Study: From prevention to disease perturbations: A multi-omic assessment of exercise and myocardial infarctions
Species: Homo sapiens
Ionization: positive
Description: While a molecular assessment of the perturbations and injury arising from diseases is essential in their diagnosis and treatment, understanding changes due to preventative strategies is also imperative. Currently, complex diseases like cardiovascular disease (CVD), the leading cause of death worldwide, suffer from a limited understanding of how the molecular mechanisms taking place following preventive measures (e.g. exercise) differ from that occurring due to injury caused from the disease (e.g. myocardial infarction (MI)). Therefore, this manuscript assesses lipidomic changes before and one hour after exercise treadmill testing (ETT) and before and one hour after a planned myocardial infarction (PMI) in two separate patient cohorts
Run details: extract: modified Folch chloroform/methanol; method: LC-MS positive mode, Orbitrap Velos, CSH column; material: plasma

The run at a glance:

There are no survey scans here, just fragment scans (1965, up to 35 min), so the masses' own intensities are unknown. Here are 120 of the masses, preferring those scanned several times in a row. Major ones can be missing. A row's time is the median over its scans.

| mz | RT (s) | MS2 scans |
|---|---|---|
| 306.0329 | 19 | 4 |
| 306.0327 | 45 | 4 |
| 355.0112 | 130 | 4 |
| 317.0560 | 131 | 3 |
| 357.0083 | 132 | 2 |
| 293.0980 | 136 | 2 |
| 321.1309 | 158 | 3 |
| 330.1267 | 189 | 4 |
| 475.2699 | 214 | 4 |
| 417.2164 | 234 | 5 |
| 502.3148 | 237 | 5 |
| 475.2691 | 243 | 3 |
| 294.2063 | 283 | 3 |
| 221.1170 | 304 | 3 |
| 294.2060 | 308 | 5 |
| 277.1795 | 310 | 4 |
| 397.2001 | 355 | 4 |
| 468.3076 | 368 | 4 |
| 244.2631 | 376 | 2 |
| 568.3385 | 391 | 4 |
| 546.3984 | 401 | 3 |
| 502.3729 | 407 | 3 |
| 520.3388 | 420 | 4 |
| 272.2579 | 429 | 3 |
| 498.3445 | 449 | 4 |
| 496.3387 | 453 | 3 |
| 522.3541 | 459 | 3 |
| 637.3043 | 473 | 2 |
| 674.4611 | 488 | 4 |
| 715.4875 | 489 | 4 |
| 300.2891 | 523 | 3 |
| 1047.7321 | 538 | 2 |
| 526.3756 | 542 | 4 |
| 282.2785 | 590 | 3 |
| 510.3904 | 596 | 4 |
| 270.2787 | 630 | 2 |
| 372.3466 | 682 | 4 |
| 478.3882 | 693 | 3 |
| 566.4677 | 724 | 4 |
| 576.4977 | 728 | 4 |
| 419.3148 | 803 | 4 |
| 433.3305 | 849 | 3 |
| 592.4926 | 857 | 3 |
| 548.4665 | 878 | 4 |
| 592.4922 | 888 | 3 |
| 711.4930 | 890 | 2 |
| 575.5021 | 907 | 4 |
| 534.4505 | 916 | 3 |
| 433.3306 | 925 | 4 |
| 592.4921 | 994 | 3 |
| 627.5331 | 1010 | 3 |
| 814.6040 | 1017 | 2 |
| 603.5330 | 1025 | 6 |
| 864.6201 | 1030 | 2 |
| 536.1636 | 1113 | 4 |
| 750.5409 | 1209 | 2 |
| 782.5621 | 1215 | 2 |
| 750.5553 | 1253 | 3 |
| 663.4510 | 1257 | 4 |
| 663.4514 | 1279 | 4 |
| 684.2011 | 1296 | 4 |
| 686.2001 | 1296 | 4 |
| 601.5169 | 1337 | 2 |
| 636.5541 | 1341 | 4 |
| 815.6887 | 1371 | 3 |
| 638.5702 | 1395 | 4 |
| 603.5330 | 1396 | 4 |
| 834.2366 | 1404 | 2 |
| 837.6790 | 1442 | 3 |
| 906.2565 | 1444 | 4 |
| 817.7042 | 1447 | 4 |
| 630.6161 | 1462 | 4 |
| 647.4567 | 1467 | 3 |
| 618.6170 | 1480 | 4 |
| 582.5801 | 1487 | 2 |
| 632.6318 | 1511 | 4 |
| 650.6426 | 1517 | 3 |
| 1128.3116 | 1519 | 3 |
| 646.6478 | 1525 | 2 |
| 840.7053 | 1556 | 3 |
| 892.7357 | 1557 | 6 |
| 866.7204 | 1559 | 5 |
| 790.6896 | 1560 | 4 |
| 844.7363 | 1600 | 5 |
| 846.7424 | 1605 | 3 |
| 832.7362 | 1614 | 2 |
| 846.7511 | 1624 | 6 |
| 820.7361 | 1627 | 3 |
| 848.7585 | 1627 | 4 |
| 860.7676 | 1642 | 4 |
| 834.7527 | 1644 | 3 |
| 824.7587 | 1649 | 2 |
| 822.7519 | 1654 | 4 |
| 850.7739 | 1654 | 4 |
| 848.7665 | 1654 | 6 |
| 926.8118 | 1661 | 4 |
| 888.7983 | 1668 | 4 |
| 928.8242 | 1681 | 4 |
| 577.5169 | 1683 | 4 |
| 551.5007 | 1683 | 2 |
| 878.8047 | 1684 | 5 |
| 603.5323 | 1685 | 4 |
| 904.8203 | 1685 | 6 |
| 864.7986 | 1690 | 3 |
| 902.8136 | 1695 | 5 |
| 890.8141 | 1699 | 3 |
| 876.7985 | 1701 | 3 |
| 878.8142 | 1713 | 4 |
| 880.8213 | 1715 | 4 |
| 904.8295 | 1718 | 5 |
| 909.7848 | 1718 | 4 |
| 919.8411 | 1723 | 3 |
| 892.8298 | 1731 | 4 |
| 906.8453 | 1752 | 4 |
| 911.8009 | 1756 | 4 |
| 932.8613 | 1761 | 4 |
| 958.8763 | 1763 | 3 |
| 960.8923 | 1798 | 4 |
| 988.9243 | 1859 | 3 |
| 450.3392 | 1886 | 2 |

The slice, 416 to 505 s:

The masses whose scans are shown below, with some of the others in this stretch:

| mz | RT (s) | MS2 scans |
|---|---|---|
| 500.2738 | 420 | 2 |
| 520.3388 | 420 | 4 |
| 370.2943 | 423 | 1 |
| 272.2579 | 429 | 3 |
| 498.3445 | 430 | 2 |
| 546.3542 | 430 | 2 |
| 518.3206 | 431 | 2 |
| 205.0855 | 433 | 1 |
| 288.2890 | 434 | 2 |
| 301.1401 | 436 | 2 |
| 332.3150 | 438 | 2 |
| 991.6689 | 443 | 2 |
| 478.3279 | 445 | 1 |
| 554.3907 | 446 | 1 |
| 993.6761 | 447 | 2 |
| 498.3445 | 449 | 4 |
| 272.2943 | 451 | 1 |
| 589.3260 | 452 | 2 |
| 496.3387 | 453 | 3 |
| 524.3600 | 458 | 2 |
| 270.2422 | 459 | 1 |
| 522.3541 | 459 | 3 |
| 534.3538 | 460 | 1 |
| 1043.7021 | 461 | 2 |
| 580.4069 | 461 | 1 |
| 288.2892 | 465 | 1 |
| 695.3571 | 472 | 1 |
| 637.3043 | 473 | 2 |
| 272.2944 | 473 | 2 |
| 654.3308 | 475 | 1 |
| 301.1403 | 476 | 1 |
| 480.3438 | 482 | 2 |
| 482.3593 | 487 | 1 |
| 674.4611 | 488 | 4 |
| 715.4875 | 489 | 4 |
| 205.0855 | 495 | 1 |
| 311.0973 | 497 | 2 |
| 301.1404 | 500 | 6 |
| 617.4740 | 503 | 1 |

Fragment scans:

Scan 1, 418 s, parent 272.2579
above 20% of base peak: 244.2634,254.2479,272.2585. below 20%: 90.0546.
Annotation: Precursor loses H2O to 254.2479, CO to 244.2634. C16H34NO2+; most likely C16H33NO2 as [M+H]+. No structure assigned.

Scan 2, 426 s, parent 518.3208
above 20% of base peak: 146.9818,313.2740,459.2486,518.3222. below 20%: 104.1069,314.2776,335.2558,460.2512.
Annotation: Precursor loses C3H9N to 459.2486. Tentatively the lipid LPC 16:0 (C24H50NO7P, [M+Na]+).

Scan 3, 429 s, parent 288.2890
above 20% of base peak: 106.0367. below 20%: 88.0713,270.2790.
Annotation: Composition C17H38NO2+; not identified further. Much of the strong signal is not assigned to this ion.

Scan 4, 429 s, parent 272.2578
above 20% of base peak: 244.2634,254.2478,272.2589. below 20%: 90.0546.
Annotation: Precursor loses H2O to 254.2478, CO to 244.2634. C16H34NO2+; most likely C16H33NO2 as [M+H]+. No structure assigned.

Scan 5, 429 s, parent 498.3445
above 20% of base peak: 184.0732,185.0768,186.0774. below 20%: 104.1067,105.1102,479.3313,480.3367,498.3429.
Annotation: Tentative composition C24H51NO7P+. Likely class: Glycerophospholipids. The selected precursor is its M+2 isotope peak.

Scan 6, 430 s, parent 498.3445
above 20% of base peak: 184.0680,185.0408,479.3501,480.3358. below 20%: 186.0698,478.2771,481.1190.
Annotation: Precursor loses H2O to 480.3358. Tentative composition C24H51NO7P+. The selected precursor is its M+2 isotope peak.

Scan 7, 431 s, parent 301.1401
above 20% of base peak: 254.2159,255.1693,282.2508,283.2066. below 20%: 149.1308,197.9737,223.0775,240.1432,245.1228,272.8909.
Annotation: Tentative composition C16H22NaO4+.

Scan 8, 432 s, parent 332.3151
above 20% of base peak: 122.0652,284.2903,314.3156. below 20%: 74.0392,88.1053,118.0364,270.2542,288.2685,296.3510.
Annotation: Tentative composition C19H42NO3+. This scan alone may not settle the call. Much of the strong signal is not assigned to this ion.

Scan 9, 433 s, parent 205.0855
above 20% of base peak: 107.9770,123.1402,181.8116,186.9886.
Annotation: Tentative composition C12H13O3+. This scan alone may not settle the call.

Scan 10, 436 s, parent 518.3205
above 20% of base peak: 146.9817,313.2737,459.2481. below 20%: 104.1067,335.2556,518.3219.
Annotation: Precursor loses C3H9N to 459.2481. Tentatively the lipid LPC 16:0 (C24H50NO7P, [M+Na]+).

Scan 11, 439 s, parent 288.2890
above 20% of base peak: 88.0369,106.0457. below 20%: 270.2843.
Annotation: Tentative composition C17H38NO2+. Much of the strong signal is not assigned to this ion.

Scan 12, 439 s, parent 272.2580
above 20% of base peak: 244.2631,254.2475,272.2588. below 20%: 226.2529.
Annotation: Precursor loses H2O to 254.2475, CO to 244.2631. C16H34NO2+; most likely C16H33NO2 as [M+H]+. No structure assigned.

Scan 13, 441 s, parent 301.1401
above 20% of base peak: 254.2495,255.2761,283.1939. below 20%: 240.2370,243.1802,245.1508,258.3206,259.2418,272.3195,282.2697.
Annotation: Composition C16H22NaO4+; not identified further. This scan alone may not settle the call. Much of the strong signal is not assigned to this ion.

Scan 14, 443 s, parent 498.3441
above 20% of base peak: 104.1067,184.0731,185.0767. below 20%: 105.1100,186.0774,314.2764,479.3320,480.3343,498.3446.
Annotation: Tentative composition C24H51NO7P+. The selected precursor is its M+2 isotope peak.

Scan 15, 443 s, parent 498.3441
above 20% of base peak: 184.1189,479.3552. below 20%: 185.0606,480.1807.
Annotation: Tentative composition C24H51NO7P+. The selected precursor is its M+2 isotope peak.

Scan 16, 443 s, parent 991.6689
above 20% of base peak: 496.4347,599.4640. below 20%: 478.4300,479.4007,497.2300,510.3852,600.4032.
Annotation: Composition C48H101N2O14P2+; not identified further. This scan alone may not settle the call.

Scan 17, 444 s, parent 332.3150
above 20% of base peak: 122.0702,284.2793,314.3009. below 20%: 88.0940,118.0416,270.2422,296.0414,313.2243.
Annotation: Tentative composition C19H42NO3+. This scan alone may not settle the call.

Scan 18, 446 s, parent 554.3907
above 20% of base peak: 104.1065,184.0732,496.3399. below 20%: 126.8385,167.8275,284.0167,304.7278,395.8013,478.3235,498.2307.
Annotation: Tentative composition C26H57N3O7P+. This scan alone may not settle the call.

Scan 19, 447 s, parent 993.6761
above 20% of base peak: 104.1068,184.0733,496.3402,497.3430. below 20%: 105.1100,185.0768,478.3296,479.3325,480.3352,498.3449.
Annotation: Tentative composition C48H101N2O14P2+. The selected precursor is its M+2 isotope peak.

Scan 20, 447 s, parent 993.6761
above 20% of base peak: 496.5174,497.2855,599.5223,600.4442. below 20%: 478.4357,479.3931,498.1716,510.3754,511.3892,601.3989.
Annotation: Composition C48H101N2O14P2+; not identified further. The selected precursor is its M+2 isotope peak.

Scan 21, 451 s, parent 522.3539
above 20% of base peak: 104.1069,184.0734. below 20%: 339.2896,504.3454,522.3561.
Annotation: Lipid: LPC 18:1 (C26H52NO7P, [M+H]+).

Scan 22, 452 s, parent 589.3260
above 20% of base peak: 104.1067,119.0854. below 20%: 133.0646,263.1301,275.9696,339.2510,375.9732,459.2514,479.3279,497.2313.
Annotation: Low-mass fragments fit 119.0854 C9H11+, 104.1067 C5H14NO+. Possible markers: 104.1067 (choline). No confident formula. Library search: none.

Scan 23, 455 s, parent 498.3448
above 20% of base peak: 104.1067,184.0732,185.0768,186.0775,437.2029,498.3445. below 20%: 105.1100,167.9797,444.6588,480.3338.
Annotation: Composition C24H51NO7P+; not identified further. Likely class: Glycerophospholipids. The selected precursor is its M+2 isotope peak.

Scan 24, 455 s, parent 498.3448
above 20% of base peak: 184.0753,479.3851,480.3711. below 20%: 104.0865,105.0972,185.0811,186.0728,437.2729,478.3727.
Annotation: Composition C24H51NO7P+; not identified further. The selected precursor is its M+2 isotope peak.

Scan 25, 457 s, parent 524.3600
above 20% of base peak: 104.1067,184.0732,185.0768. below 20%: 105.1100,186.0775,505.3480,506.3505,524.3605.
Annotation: Composition C26H53NO7P+; not identified further. Likely class: Glycerophospholipids. The selected precursor is its M+2 isotope peak.

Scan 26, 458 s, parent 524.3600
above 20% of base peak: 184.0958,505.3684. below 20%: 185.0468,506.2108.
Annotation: Composition C26H53NO7P+; not identified further. The selected precursor is its M+2 isotope peak.

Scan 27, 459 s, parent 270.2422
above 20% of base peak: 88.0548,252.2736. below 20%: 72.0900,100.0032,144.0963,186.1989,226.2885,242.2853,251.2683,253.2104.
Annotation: Tentative composition C16H32NO2+. Much of the strong signal is not assigned to this ion.

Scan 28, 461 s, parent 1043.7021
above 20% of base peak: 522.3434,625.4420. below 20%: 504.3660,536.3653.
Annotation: Appears at about the same time as scan 21, and the two masses fit one molecule, C26H52NO7P, as [M+H]+ there and [2M+H]+ here. So this ion is probably C52H105N2O14P2+.

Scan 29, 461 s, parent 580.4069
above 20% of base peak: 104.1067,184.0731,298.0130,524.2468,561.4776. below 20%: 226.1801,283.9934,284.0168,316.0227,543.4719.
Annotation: Tentative composition C28H59N3O7P+. This scan alone may not settle the call.

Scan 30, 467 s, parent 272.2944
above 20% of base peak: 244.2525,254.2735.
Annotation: Composition C17H38NO+; not identified further. This scan alone may not settle the call.

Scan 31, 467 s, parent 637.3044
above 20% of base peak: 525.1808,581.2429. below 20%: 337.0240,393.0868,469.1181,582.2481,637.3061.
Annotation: Precursor loses C4H8 to 581.2429. Candidate ion formulas, none certain: C27H50NaO15+ 0.18. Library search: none.

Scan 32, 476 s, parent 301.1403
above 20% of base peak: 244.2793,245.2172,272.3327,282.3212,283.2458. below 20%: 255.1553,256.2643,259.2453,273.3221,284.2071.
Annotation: Composition C16H22NaO4+; not identified further. Another ion of the same compound would help confirm this.

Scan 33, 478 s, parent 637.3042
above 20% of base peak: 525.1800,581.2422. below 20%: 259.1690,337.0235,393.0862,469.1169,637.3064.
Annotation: Precursor loses C4H8 to 581.2422. Candidate ion formulas, none certain: C29H49O15+ 0.88. The first would be C29H48O15 as [M+H]+. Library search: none.

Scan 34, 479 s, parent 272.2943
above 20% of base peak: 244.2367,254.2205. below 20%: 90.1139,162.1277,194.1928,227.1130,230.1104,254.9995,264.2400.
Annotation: Tentative composition C17H38NO+. This scan alone may not settle the call. Much of the strong signal is not assigned to this ion.

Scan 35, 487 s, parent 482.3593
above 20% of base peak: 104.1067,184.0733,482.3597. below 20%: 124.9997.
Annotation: Probably LPC O-16:0, C24H52NO6P, as [M+H]+.

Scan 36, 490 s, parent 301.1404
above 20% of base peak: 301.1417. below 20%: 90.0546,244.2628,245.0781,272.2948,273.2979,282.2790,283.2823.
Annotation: Tentative composition C16H22NaO4+. Another ion of the same compound would help confirm this.

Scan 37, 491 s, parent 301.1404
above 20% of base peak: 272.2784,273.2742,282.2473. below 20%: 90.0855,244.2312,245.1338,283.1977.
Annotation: Tentative composition C16H22NaO4+. Another ion of the same compound would help confirm this. Much of the strong signal is not assigned to this ion.

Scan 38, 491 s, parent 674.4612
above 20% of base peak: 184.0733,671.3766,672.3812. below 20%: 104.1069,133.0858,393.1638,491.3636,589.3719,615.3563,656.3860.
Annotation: Low-mass fragments fit 133.0858 C6H13O3+, 104.1069 C5H14NO+. No confident formula. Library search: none.

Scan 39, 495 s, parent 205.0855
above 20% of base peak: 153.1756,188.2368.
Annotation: Tentative composition C12H13O3+. This scan alone may not settle the call.

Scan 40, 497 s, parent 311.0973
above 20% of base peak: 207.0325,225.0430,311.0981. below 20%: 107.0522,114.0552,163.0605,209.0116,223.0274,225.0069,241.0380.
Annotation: Likely siloxane background ion.

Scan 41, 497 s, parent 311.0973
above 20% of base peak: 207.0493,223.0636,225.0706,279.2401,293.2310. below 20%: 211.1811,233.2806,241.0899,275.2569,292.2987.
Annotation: Likely siloxane background ion. This scan alone may not settle the call.

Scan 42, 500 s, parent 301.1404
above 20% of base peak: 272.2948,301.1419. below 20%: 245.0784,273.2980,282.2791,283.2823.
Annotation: Composition C16H22NaO4+; not identified further. Another ion of the same compound would help confirm this.

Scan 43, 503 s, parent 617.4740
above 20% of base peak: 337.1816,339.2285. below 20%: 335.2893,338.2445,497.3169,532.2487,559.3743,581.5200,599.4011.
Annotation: Tentative composition C36H66NaO6+. This scan alone may not settle the call.

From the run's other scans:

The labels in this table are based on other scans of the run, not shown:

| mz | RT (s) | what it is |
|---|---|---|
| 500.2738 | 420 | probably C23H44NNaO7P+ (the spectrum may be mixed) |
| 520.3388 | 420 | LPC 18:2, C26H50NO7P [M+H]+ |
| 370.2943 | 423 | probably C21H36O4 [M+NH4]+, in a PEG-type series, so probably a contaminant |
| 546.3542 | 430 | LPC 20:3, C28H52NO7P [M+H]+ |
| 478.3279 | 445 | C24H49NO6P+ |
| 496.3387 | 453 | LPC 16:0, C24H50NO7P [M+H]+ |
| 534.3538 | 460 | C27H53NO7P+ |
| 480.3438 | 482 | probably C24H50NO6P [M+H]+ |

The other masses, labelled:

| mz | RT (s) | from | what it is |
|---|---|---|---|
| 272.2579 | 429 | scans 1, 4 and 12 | probably C16H33NO2 [M+H]+ |
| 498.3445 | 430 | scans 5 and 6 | perhaps an isotope peak of C24H51NO7P+ |
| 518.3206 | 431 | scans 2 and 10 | tentatively LPC 16:0, C24H50NO7P [M+Na]+ |
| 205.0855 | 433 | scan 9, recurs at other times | tentatively C12H13O3+ (perhaps background, or a peak's tail) |
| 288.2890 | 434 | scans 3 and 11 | probably C17H38NO2+ (the spectrum may be mixed) |
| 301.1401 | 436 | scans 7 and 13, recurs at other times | tentatively C16H22NaO4+ (perhaps background, or a peak's tail) |
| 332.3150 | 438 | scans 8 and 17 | tentatively C19H42NO3+ (the spectrum may be mixed) |
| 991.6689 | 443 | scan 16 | probably C48H101N2O14P2+ |
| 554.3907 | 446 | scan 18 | tentatively C26H57N3O7P+ |
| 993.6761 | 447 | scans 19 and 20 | perhaps an isotope peak of C48H101N2O14P2+ |
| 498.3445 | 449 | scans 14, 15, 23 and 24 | perhaps an isotope peak of C24H51NO7P+ |
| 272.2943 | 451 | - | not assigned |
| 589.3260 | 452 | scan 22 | not assigned |
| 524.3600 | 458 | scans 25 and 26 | perhaps an isotope peak of C26H53NO7P+ |
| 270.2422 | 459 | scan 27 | tentatively C16H32NO2+ (the spectrum may be mixed) |
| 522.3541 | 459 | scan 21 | LPC 18:1, C26H52NO7P [M+H]+ |
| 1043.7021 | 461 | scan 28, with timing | probably [2M+H]+ of the molecule that gives 522.3541 (LPC 18:1) |
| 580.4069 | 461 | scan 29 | tentatively C28H59N3O7P+ |
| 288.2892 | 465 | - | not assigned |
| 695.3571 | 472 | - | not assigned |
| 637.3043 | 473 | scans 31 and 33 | not assigned |
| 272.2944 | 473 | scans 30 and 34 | probably C17H38NO+ |
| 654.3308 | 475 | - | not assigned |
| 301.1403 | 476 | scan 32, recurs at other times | probably C16H22NaO4+ (perhaps background, or a peak's tail) |
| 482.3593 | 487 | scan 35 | likely LPC O-16:0, C24H52NO6P [M+H]+ |
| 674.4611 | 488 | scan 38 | not assigned |
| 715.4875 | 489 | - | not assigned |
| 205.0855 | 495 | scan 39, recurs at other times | tentatively C12H13O3+ (perhaps background, or a peak's tail) |
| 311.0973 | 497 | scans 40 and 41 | probably a siloxane background ion |
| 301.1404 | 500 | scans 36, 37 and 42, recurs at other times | tentatively C16H22NaO4+ (perhaps background, or a peak's tail) |
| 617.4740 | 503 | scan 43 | tentatively C36H66NaO6+ |

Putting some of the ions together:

- At 459 s, 2 masses probably come from one molecule, LPC 18:1 (C26H52NO7P): 522.3541 [M+H]+ and 1043.7021 [2M+H]+.